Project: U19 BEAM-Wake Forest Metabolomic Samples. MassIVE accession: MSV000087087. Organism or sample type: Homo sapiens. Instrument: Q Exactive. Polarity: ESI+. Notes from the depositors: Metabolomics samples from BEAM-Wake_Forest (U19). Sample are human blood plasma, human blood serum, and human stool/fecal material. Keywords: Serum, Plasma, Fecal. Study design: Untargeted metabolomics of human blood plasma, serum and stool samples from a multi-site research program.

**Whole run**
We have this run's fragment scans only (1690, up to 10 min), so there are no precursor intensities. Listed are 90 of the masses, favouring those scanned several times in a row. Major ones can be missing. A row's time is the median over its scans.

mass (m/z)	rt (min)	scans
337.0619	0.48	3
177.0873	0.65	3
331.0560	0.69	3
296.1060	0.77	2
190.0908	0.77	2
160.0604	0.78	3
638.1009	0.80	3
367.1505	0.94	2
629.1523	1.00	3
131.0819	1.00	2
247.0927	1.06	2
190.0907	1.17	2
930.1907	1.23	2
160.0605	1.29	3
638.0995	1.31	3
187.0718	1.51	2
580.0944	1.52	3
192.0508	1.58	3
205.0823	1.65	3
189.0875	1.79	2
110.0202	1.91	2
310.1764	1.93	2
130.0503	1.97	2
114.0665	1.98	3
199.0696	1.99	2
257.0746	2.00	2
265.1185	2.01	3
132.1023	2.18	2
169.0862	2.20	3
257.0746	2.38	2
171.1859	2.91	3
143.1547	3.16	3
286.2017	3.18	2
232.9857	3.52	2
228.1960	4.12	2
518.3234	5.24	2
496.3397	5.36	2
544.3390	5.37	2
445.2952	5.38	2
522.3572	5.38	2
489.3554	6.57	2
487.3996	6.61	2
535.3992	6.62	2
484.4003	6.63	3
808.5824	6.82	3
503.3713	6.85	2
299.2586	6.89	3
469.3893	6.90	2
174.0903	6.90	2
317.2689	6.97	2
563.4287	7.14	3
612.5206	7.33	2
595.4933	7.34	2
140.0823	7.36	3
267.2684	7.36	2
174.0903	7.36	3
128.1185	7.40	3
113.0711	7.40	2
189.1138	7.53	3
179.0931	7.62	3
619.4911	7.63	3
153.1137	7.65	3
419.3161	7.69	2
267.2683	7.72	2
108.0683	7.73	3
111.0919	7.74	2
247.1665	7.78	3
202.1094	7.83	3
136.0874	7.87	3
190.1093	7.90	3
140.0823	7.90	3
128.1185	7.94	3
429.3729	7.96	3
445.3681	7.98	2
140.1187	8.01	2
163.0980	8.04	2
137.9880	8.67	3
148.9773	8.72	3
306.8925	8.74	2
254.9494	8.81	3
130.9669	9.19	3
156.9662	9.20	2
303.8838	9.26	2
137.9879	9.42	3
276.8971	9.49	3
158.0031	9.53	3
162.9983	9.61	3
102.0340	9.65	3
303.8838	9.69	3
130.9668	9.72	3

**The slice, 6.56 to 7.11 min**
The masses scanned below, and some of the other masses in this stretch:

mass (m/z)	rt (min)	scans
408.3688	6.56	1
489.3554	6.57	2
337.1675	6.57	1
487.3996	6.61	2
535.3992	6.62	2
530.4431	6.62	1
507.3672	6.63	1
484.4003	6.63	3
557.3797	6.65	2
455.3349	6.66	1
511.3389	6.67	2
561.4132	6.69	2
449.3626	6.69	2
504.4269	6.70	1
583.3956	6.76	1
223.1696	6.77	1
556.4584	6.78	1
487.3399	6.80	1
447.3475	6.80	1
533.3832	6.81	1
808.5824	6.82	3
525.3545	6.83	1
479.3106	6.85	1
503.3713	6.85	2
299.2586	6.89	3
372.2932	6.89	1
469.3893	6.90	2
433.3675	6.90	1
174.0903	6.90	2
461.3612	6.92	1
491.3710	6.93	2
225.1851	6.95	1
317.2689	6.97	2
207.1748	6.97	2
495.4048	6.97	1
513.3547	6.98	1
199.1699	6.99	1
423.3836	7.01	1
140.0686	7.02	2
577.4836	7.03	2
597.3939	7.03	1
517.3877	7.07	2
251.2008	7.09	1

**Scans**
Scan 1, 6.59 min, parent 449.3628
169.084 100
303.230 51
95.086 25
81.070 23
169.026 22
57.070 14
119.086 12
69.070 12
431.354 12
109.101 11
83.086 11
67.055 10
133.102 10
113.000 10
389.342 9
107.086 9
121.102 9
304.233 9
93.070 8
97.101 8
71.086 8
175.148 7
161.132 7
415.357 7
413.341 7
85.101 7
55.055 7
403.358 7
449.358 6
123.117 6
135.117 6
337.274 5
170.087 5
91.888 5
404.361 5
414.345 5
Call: Tentative composition C28H49O4+. Another ion of the same compound would help confirm this.

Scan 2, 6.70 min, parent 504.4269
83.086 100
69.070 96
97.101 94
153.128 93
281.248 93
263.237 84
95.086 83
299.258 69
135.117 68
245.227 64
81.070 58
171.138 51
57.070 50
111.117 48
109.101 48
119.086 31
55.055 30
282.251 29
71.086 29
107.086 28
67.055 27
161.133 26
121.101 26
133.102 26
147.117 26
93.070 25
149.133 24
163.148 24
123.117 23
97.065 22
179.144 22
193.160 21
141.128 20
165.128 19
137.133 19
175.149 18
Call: Tentative composition C28H58NO6+. Another ion of the same compound would help confirm this. Confidence 0.86.
Peak assignments:
- 55.055 C4H7+
- 57.070 C4H9+
- 67.055 C5H7+
- 69.070 C5H9+
- 71.086 C5H11+
- 81.070 C6H9+
- 83.086 C6H11+
- 93.070 C7H9+
- 95.086 C7H11+
- 97.065 C6H9O+
- 97.101 C7H13+
- 107.086 C8H11+
- 109.101 C8H13+
- 111.117 C8H15+
- 119.086 C9H11+
- 121.101 C9H13+
- 123.117 C9H15+
- 133.102 C10H13+
- 135.117 C10H15+
- 137.133 C10H17+
- 141.128 C9H17O+
- 147.117 C11H15+
- 149.133 C11H17+
- 153.128 C10H17O+
- 161.133 C12H17+
- 163.148 C12H19+
- 165.128 C11H17O+
- 171.138 C10H19O2+
- 175.149 C13H19+
- 179.144 C12H19O+
- 193.160 C13H21O+
- 245.227 C18H29+
- 263.237 C18H31O+
- 299.258 C18H35O3+

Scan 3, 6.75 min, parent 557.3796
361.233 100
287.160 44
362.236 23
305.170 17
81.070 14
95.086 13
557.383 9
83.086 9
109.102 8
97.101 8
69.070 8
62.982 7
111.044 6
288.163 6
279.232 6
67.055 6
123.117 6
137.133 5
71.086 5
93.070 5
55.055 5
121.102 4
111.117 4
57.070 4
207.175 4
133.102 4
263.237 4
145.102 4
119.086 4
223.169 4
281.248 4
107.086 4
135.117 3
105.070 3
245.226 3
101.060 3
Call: By mass alone: 137.133 C10H17+, 123.117 C9H15+, 111.044 C6H7O2+, 109.102 C8H13+, 97.101 C7H13+, 95.086 C7H11+, 83.086 C6H11+, 81.070 C6H9+, 69.070 C5H9+, 67.055 C5H7+. No formula scored well. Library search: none.

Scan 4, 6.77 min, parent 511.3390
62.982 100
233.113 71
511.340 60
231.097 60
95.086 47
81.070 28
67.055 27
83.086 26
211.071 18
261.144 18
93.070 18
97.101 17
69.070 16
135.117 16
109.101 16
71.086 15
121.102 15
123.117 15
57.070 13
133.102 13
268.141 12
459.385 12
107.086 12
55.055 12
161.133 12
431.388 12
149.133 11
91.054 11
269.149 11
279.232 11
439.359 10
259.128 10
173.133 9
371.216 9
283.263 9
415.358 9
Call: By mass alone: 173.133 C13H17+, 161.133 C12H17+, 149.133 C11H17+, 135.117 C10H15+, 133.102 C10H13+, 123.117 C9H15+, 121.102 C9H13+, 109.101 C8H13+, 107.086 C8H11+, 97.101 C7H13+, 95.086 C7H11+, 93.070 C7H9+, 91.054 C7H7+, 83.086 C6H11+, 81.070 C6H9+, 71.086 C5H11+, 69.070 C5H9+, 67.055 C5H7+, 57.070 C4H9+, 55.055 C4H7+. No formula scored well. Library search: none.

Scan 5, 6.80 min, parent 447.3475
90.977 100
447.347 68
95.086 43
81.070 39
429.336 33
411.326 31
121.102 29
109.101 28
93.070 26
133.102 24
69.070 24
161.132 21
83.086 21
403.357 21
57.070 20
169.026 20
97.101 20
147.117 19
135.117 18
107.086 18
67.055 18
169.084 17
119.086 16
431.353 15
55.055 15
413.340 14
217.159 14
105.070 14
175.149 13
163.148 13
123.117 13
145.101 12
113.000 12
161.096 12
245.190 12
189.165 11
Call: Tentative composition C28H47O4+. Confidence 0.89.
Peak assignments:
- 55.055 C4H7+
- 57.070 C4H9+
- 67.055 C5H7+
- 69.070 C5H9+
- 81.070 C6H9+
- 83.086 C6H11+
- 93.070 C7H9+
- 95.086 C7H11+
- 97.101 C7H13+
- 105.070 C8H9+
- 107.086 C8H11+
- 109.101 C8H13+
- 119.086 C9H11+
- 121.102 C9H13+
- 123.117 C9H15+
- 133.102 C10H13+
- 135.117 C10H15+
- 145.101 C11H13+
- 147.117 C11H15+
- 161.096 C11H13O+
- 161.132 C12H17+
- 163.148 C12H19+
- 175.149 C13H19+
- 189.165 C14H21+
- 217.159 C15H21O+
- 245.190 C17H25O+
- 403.357 C27H47O2+ (CO2 lost)
- 411.326 C28H43O2+ (2 H2O lost)
- 429.336 C28H45O3+ (H2O lost)
- 447.347 C28H47O4+ (precursor)

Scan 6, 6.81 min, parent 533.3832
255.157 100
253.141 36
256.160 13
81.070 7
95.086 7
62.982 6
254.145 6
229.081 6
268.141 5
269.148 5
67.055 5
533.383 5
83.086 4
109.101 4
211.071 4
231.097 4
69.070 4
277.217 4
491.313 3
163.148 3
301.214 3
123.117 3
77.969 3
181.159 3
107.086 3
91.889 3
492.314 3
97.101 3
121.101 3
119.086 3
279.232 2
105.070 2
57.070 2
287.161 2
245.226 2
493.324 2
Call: By mass alone: 95.086 C7H11+, 81.070 C6H9+. No formula scored well. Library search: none.

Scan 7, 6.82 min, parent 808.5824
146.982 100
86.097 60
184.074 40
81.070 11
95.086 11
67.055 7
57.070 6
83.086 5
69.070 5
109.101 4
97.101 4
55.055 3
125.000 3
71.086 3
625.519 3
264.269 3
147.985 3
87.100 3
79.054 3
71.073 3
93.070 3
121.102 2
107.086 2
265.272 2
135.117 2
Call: Tentative composition C44H84NNaO8P+. Confidence 0.52.
Peak assignments:
- 57.070 C4H9+
- 67.055 C5H7+
- 69.070 C5H9+
- 81.070 C6H9+
- 83.086 C6H11+
- 86.097 C5H12N+
- 95.086 C7H11+
- 109.101 C8H13+
- 146.982 C2H5NaO4P+

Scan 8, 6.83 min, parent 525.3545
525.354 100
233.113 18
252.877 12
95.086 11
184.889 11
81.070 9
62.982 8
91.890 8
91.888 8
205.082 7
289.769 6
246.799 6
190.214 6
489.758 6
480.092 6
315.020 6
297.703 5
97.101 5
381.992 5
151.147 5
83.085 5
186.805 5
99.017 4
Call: By mass alone: 97.101 C7H13+, 95.086 C7H11+, 83.085 C6H11+, 81.070 C6H9+. No formula scored well. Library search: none.

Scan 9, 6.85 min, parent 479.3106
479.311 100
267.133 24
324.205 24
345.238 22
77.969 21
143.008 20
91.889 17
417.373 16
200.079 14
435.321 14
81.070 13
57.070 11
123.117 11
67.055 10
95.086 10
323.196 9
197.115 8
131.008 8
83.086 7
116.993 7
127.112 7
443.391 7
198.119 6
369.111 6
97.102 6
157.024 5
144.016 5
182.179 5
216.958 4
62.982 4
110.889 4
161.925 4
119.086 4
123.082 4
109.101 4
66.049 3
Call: Precursor loses CO2 to 435.321. By mass alone: 127.112 C8H15O+, 123.117 C9H15+, 119.086 C9H11+, 109.101 C8H13+, 97.102 C7H13+, 95.086 C7H11+, 83.086 C6H11+, 81.070 C6H9+, 67.055 C5H7+, 57.070 C4H9+. No formula scored well. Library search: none.

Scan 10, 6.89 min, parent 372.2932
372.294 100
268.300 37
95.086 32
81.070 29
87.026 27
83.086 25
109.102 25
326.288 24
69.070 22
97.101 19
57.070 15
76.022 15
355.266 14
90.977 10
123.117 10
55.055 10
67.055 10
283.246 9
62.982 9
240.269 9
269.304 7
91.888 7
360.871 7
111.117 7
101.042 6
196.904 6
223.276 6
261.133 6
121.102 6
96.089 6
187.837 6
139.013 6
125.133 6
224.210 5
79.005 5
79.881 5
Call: C21H42NO2S+; most likely C21H41NO2S as [M+H]+. No structure assigned. A better scan would help confirm this. Confidence 0.85.
Chance of each structure for C21H41NO2S [M+H]+:
- CCCCCCCCCCCCCCCCCC1NC(C(=O)O)CS1 (in silico) (16%)
- something else (84%)
Peak assignments:
- 55.055 C4H7+
- 57.070 C4H9+
- 67.055 C5H7+
- 69.070 C5H9+
- 76.022 C2H6NS+
- 81.070 C6H9+
- 83.086 C6H11+
- 87.026 C4H7S+
- 95.086 C7H11+
- 97.101 C7H13+
- 101.042 C5H9S+
- 109.102 C8H13+
- 111.117 C8H15+
- 121.102 C9H13+
- 123.117 C9H15+
- 125.133 C9H17+
- 240.269 C16H34N+ (C5H8O2S lost)
- 268.300 C18H38N+ (C3H4O2S lost)
- 283.246 C18H35S+ (C3H7NO2 lost)
- 326.288 C20H40NS+ (CH2O2 lost)
- 355.266 C21H39O2S+ (NH3 lost)
- 372.294 C21H42NO2S+ (precursor)

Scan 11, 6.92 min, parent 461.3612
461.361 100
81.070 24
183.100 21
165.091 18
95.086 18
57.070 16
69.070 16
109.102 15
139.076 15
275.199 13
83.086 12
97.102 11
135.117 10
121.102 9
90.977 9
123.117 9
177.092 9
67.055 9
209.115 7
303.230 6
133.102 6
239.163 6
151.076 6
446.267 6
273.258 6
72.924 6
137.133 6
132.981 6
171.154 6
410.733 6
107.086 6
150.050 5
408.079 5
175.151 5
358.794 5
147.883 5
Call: By mass alone: 165.091 C10H13O2+, 151.076 C9H11O2+, 139.076 C8H11O2+, 137.133 C10H17+, 135.117 C10H15+, 123.117 C9H15+, 121.102 C9H13+, 109.102 C8H13+, 107.086 C8H11+, 97.102 C7H13+, 95.086 C7H11+, 83.086 C6H11+, 81.070 C6H9+, 69.070 C5H9+, 67.055 C5H7+. No formula scored well. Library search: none.

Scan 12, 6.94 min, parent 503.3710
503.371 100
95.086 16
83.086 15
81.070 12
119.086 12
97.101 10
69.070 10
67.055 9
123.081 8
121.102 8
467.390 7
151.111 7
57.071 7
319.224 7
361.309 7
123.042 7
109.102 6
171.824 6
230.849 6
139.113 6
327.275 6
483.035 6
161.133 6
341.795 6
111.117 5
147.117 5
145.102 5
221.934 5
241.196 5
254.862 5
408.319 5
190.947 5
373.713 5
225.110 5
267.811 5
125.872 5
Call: By mass alone: 161.133 C12H17+, 147.117 C11H15+, 123.081 C8H11O+, 121.102 C9H13+, 119.086 C9H11+, 111.117 C8H15+, 109.102 C8H13+, 97.101 C7H13+, 95.086 C7H11+, 83.086 C6H11+, 81.070 C6H9+, 69.070 C5H9+, 67.055 C5H7+. No formula scored well. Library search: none.

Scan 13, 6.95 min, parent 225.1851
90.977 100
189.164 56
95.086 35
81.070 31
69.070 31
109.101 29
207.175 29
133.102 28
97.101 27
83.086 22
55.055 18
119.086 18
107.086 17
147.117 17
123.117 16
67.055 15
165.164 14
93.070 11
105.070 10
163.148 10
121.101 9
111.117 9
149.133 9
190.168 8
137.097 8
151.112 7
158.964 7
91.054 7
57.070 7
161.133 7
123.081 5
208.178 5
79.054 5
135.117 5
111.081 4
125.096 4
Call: Ion formula C14H25O2+; adduct and structure open. Confidence 1.00.
Peak assignments:
- 55.055 C4H7+ (C10H18O2 lost)
- 57.070 C4H9+ (C10H16O2 lost)
- 67.055 C5H7+ (C9H18O2 lost)
- 69.070 C5H9+ (C9H16O2 lost)
- 79.054 C6H7+ (C8H18O2 lost)
- 81.070 C6H9+ (C8H16O2 lost)
- 83.086 C6H11+ (C8H14O2 lost)
- 91.054 C7H7+
- 93.070 C7H9+ (C7H16O2 lost)
- 95.086 C7H11+ (C7H14O2 lost)
- 97.101 C7H13+ (C7H12O2 lost)
- 105.070 C8H9+
- 107.086 C8H11+ (C6H14O2 lost)
- 109.101 C8H13+ (C6H12O2 lost)
- 111.081 C7H11O+ (C7H14O lost)
- 111.117 C8H15+ (C6H10O2 lost)
- 119.086 C9H11+
- 121.101 C9H13+ (C5H12O2 lost)
- 123.081 C8H11O+ (C6H14O lost)
- 123.117 C9H15+ (C5H10O2 lost)
- 125.096 C8H13O+ (C6H12O lost)
- 135.117 C10H15+ (C4H10O2 lost)
- 137.097 C9H13O+ (C5H12O lost)
- 147.117 C11H15+
- 149.133 C11H17+ (C3H8O2 lost)
- 151.112 C10H15O+ (C4H10O lost)
- 161.133 C12H17+
- 163.148 C12H19+ (C2H6O2 lost)
- 165.164 C12H21+ (C2H4O2 lost)
- 189.164 C14H21+ (2 H2O lost)
- 207.175 C14H23O+ (H2O lost)

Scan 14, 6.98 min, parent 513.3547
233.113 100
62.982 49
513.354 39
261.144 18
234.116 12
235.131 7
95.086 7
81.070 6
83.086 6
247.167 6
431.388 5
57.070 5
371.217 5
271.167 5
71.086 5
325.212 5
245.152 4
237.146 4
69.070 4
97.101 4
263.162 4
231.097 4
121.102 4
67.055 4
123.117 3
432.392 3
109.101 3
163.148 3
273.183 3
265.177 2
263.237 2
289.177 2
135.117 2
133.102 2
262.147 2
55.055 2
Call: Tentative composition C27H49N2O7+. A better scan would help confirm this. Confidence 0.68.
Peak assignments:
- 57.070 C4H9+
- 69.070 C5H9+
- 71.086 C5H11+
- 81.070 C6H9+
- 83.086 C6H11+
- 95.086 C7H11+
- 233.113 C9H17N2O5+
- 371.217 C18H31N2O6+ (C9H18O lost)
- 513.354 C27H49N2O7+ (precursor)

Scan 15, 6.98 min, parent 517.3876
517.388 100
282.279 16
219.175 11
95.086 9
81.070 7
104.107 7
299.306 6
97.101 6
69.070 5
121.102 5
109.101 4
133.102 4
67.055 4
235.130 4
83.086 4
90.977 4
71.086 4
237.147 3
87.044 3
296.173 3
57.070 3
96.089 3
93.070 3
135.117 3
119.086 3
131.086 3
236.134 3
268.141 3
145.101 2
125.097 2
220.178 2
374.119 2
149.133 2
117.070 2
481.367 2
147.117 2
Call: Tentative composition C32H53O5+. A better scan would help confirm this. Confidence 0.86.
Peak assignments:
- 57.070 C4H9+
- 67.055 C5H7+
- 69.070 C5H9+
- 71.086 C5H11+
- 81.070 C6H9+
- 83.086 C6H11+
- 87.044 C4H7O2+
- 93.070 C7H9+
- 95.086 C7H11+
- 97.101 C7H13+
- 109.101 C8H13+
- 117.070 C9H9+
- 119.086 C9H11+
- 121.102 C9H13+
- 125.097 C8H13O+
- 131.086 C10H11+
- 133.102 C10H13+
- 135.117 C10H15+
- 145.101 C11H13+
- 147.117 C11H15+
- 149.133 C11H17+
- 219.175 C15H23O+
- 517.388 C32H53O5+ (precursor)

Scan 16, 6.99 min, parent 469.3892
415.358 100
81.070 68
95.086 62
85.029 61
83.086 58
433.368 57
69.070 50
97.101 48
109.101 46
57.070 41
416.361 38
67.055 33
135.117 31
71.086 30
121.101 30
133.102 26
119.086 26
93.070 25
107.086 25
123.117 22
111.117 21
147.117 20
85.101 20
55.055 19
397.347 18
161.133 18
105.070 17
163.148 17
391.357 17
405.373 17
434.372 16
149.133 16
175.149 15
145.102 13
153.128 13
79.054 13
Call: C28H53O5+; most likely C28H52O5 as [M+H]+. No structure assigned. A better scan would help confirm this. Confidence 0.72.
Peak assignments:
- 55.055 C4H7+
- 57.070 C4H9+
- 67.055 C5H7+
- 69.070 C5H9+
- 71.086 C5H11+
- 79.054 C6H7+
- 81.070 C6H9+
- 83.086 C6H11+
- 85.029 C4H5O2+
- 85.101 C6H13+
- 93.070 C7H9+
- 95.086 C7H11+
- 97.101 C7H13+
- 105.070 C8H9+
- 107.086 C8H11+
- 109.101 C8H13+
- 111.117 C8H15+
- 119.086 C9H11+
- 121.101 C9H13+
- 123.117 C9H15+
- 133.102 C10H13+
- 135.117 C10H15+
- 145.102 C11H13+
- 147.117 C11H15+
- 149.133 C11H17+
- 153.128 C10H17O+
- 161.133 C12H17+
- 163.148 C12H19+
- 175.149 C13H19+
- 391.357 C26H47O2+ (C2H6O3 lost)
- 397.347 C28H45O+
- 405.373 C27H49O2+ (CH2O2 + H2O lost)
- 415.358 C28H47O2+ (3 H2O lost)
- 433.368 C28H49O3+ (2 H2O lost)

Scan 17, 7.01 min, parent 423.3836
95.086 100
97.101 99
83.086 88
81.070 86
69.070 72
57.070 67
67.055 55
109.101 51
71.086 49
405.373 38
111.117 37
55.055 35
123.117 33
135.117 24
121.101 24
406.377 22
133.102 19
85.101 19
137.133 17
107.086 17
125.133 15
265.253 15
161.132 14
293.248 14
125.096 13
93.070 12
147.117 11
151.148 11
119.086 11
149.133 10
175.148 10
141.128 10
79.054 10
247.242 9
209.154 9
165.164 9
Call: Probably MG 24:1, C27H52O4, as [M+H-H2O]+. Confidence 0.74.
Peak assignments:
- 55.055 C4H7+
- 57.070 C4H9+
- 67.055 C5H7+
- 69.070 C5H9+
- 71.086 C5H11+
- 79.054 C6H7+
- 81.070 C6H9+
- 83.086 C6H11+
- 85.101 C6H13+
- 93.070 C7H9+
- 95.086 C7H11+
- 97.101 C7H13+
- 107.086 C8H11+
- 109.101 C8H13+
- 111.117 C8H15+
- 119.086 C9H11+
- 121.101 C9H13+
- 123.117 C9H15+
- 125.096 C8H13O+
- 125.133 C9H17+
- 133.102 C10H13+
- 135.117 C10H15+
- 137.133 C10H17+
- 141.128 C9H17O+
- 147.117 C11H15+
- 149.133 C11H17+
- 151.148 C11H19+
- 161.132 C12H17+
- 165.164 C12H21+
- 175.148 C13H19+
- 209.154 C13H21O2+
- 247.242 C18H31+ (C9H20O3 lost)
- 265.253 C18H33O+ (C9H18O2 lost)
- 293.248 C19H33O2+ (C8H18O lost)
- 405.373 C27H49O2+ (H2O lost)

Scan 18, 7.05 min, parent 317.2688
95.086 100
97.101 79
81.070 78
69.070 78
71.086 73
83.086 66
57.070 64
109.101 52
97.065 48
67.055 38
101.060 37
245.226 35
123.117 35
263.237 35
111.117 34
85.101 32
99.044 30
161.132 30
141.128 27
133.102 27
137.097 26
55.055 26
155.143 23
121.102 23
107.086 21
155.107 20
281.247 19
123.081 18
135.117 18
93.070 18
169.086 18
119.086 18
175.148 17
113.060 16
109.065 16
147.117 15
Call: Likely 9,10-Dihydroxystearic acid, CCCCCCCCC(O)C(O)CCCCCCCC(=O)O or a close isomer (C18H36O4, [M+H]+). Confidence 0.81.
Peak assignments:
- 55.055 C4H7+
- 57.070 C4H9+
- 67.055 C5H7+
- 69.070 C5H9+
- 71.086 C5H11+
- 81.070 C6H9+
- 83.086 C6H11+
- 85.101 C6H13+
- 93.070 C7H9+
- 95.086 C7H11+
- 97.065 C6H9O+
- 97.101 C7H13+
- 99.044 C5H7O2+
- 101.060 C5H9O2+
- 107.086 C8H11+
- 109.065 C7H9O+
- 109.101 C8H13+
- 111.117 C8H15+
- 113.060 C6H9O2+
- 119.086 C9H11+
- 121.102 C9H13+
- 123.081 C8H11O+
- 123.117 C9H15+
- 133.102 C10H13+
- 135.117 C10H15+
- 137.097 C9H13O+
- 141.128 C9H17O+ (C9H20O3 lost)
- 147.117 C11H15+
- 155.107 C9H15O2+
- 155.143 C10H19O+ (C8H18O3 lost)
- 161.132 C12H17+
- 245.226 C18H29+
- 263.237 C18H31O+ (3 H2O lost)
- 281.247 C18H33O2+ (2 H2O lost)

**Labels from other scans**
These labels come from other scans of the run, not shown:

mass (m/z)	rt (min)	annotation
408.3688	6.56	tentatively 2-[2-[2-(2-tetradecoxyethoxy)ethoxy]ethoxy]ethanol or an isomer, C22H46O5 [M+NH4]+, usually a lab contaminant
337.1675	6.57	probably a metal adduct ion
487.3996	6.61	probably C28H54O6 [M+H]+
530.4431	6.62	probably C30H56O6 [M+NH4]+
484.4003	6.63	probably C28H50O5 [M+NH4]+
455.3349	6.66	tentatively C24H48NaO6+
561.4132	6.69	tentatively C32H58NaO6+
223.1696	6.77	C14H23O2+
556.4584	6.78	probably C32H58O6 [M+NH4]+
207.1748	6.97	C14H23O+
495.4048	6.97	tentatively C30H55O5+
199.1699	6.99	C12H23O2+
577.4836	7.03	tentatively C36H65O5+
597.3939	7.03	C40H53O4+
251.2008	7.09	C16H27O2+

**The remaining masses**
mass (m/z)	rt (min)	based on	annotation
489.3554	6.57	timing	probably [M+Na]+ of the molecule that gives 484.4003 (C28H50O5)
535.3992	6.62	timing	probably [M+Na]+ of the molecule that gives 530.4431 (C30H56O6)
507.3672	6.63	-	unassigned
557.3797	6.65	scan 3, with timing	probably [M+2Na-H]+ of the molecule that gives 530.4431 (C30H56O6)
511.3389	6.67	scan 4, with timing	probably [M+2Na-H]+ of the molecule that gives 484.4003 (C28H50O5)
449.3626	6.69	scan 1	tentatively C28H49O4+
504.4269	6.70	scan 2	tentatively C28H58NO6+
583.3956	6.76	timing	probably [M+2Na-H]+ of the molecule that gives 556.4584 (C32H58O6)
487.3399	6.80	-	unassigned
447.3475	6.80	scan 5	tentatively C28H47O4+
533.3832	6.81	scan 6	unassigned
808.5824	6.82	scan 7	tentatively C44H84NNaO8P+
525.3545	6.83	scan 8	unassigned
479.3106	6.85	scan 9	unassigned
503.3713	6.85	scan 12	unassigned
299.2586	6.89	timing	probably [M+H-H2O]+ of the molecule that gives 317.2689 (likely 9,10-Dihydroxystearic acid or an isomer)
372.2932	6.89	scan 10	probably C21H41NO2S [M+H]+
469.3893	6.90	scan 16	probably C28H52O5 [M+H]+
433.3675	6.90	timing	probably [M+H-2H2O]+ of the molecule that gives 469.3893 (C28H52O5)
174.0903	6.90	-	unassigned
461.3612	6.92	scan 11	unassigned
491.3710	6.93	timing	probably [M+Na]+ of the molecule that gives 469.3893 (C28H52O5)
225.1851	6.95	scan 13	C14H25O2+
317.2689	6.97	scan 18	likely 9,10-Dihydroxystearic acid or an isomer, C18H36O4 [M+H]+
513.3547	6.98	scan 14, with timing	tentatively C27H49N2O7+, though it may just be [M+2Na-H]+ of the molecule that gives 469.3893 (C28H52O5)
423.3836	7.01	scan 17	likely MG 24:1, C27H52O4 [M+H-H2O]+
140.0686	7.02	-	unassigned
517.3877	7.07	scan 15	tentatively C32H53O5+

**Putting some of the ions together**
- At 6.62 min, 3 masses probably come from one molecule, C30H56O6: 530.4431 [M+NH4]+, 535.3992 [M+Na]+ and 557.3797 [M+2Na-H]+.
- At 6.63 min, 3 masses probably come from one molecule, C28H50O5: 484.4003 [M+NH4]+, 489.3554 [M+Na]+ and 511.3389 [M+2Na-H]+.
- At 6.78 min, 2 masses probably come from one molecule, C32H58O6: 556.4584 [M+NH4]+ and 583.3956 [M+2Na-H]+.
- At 6.90 min, 3 masses probably come from one molecule, C28H52O5: 469.3893 [M+H]+, 491.3710 [M+Na]+ and 433.3675 [M+H-2H2O]+.
- At 6.97 min, 2 masses probably come from one molecule, likely 9,10-Dihydroxystearic acid or an isomer (C18H36O4): 317.2689 [M+H]+ and 299.2586 [M+H-H2O]+.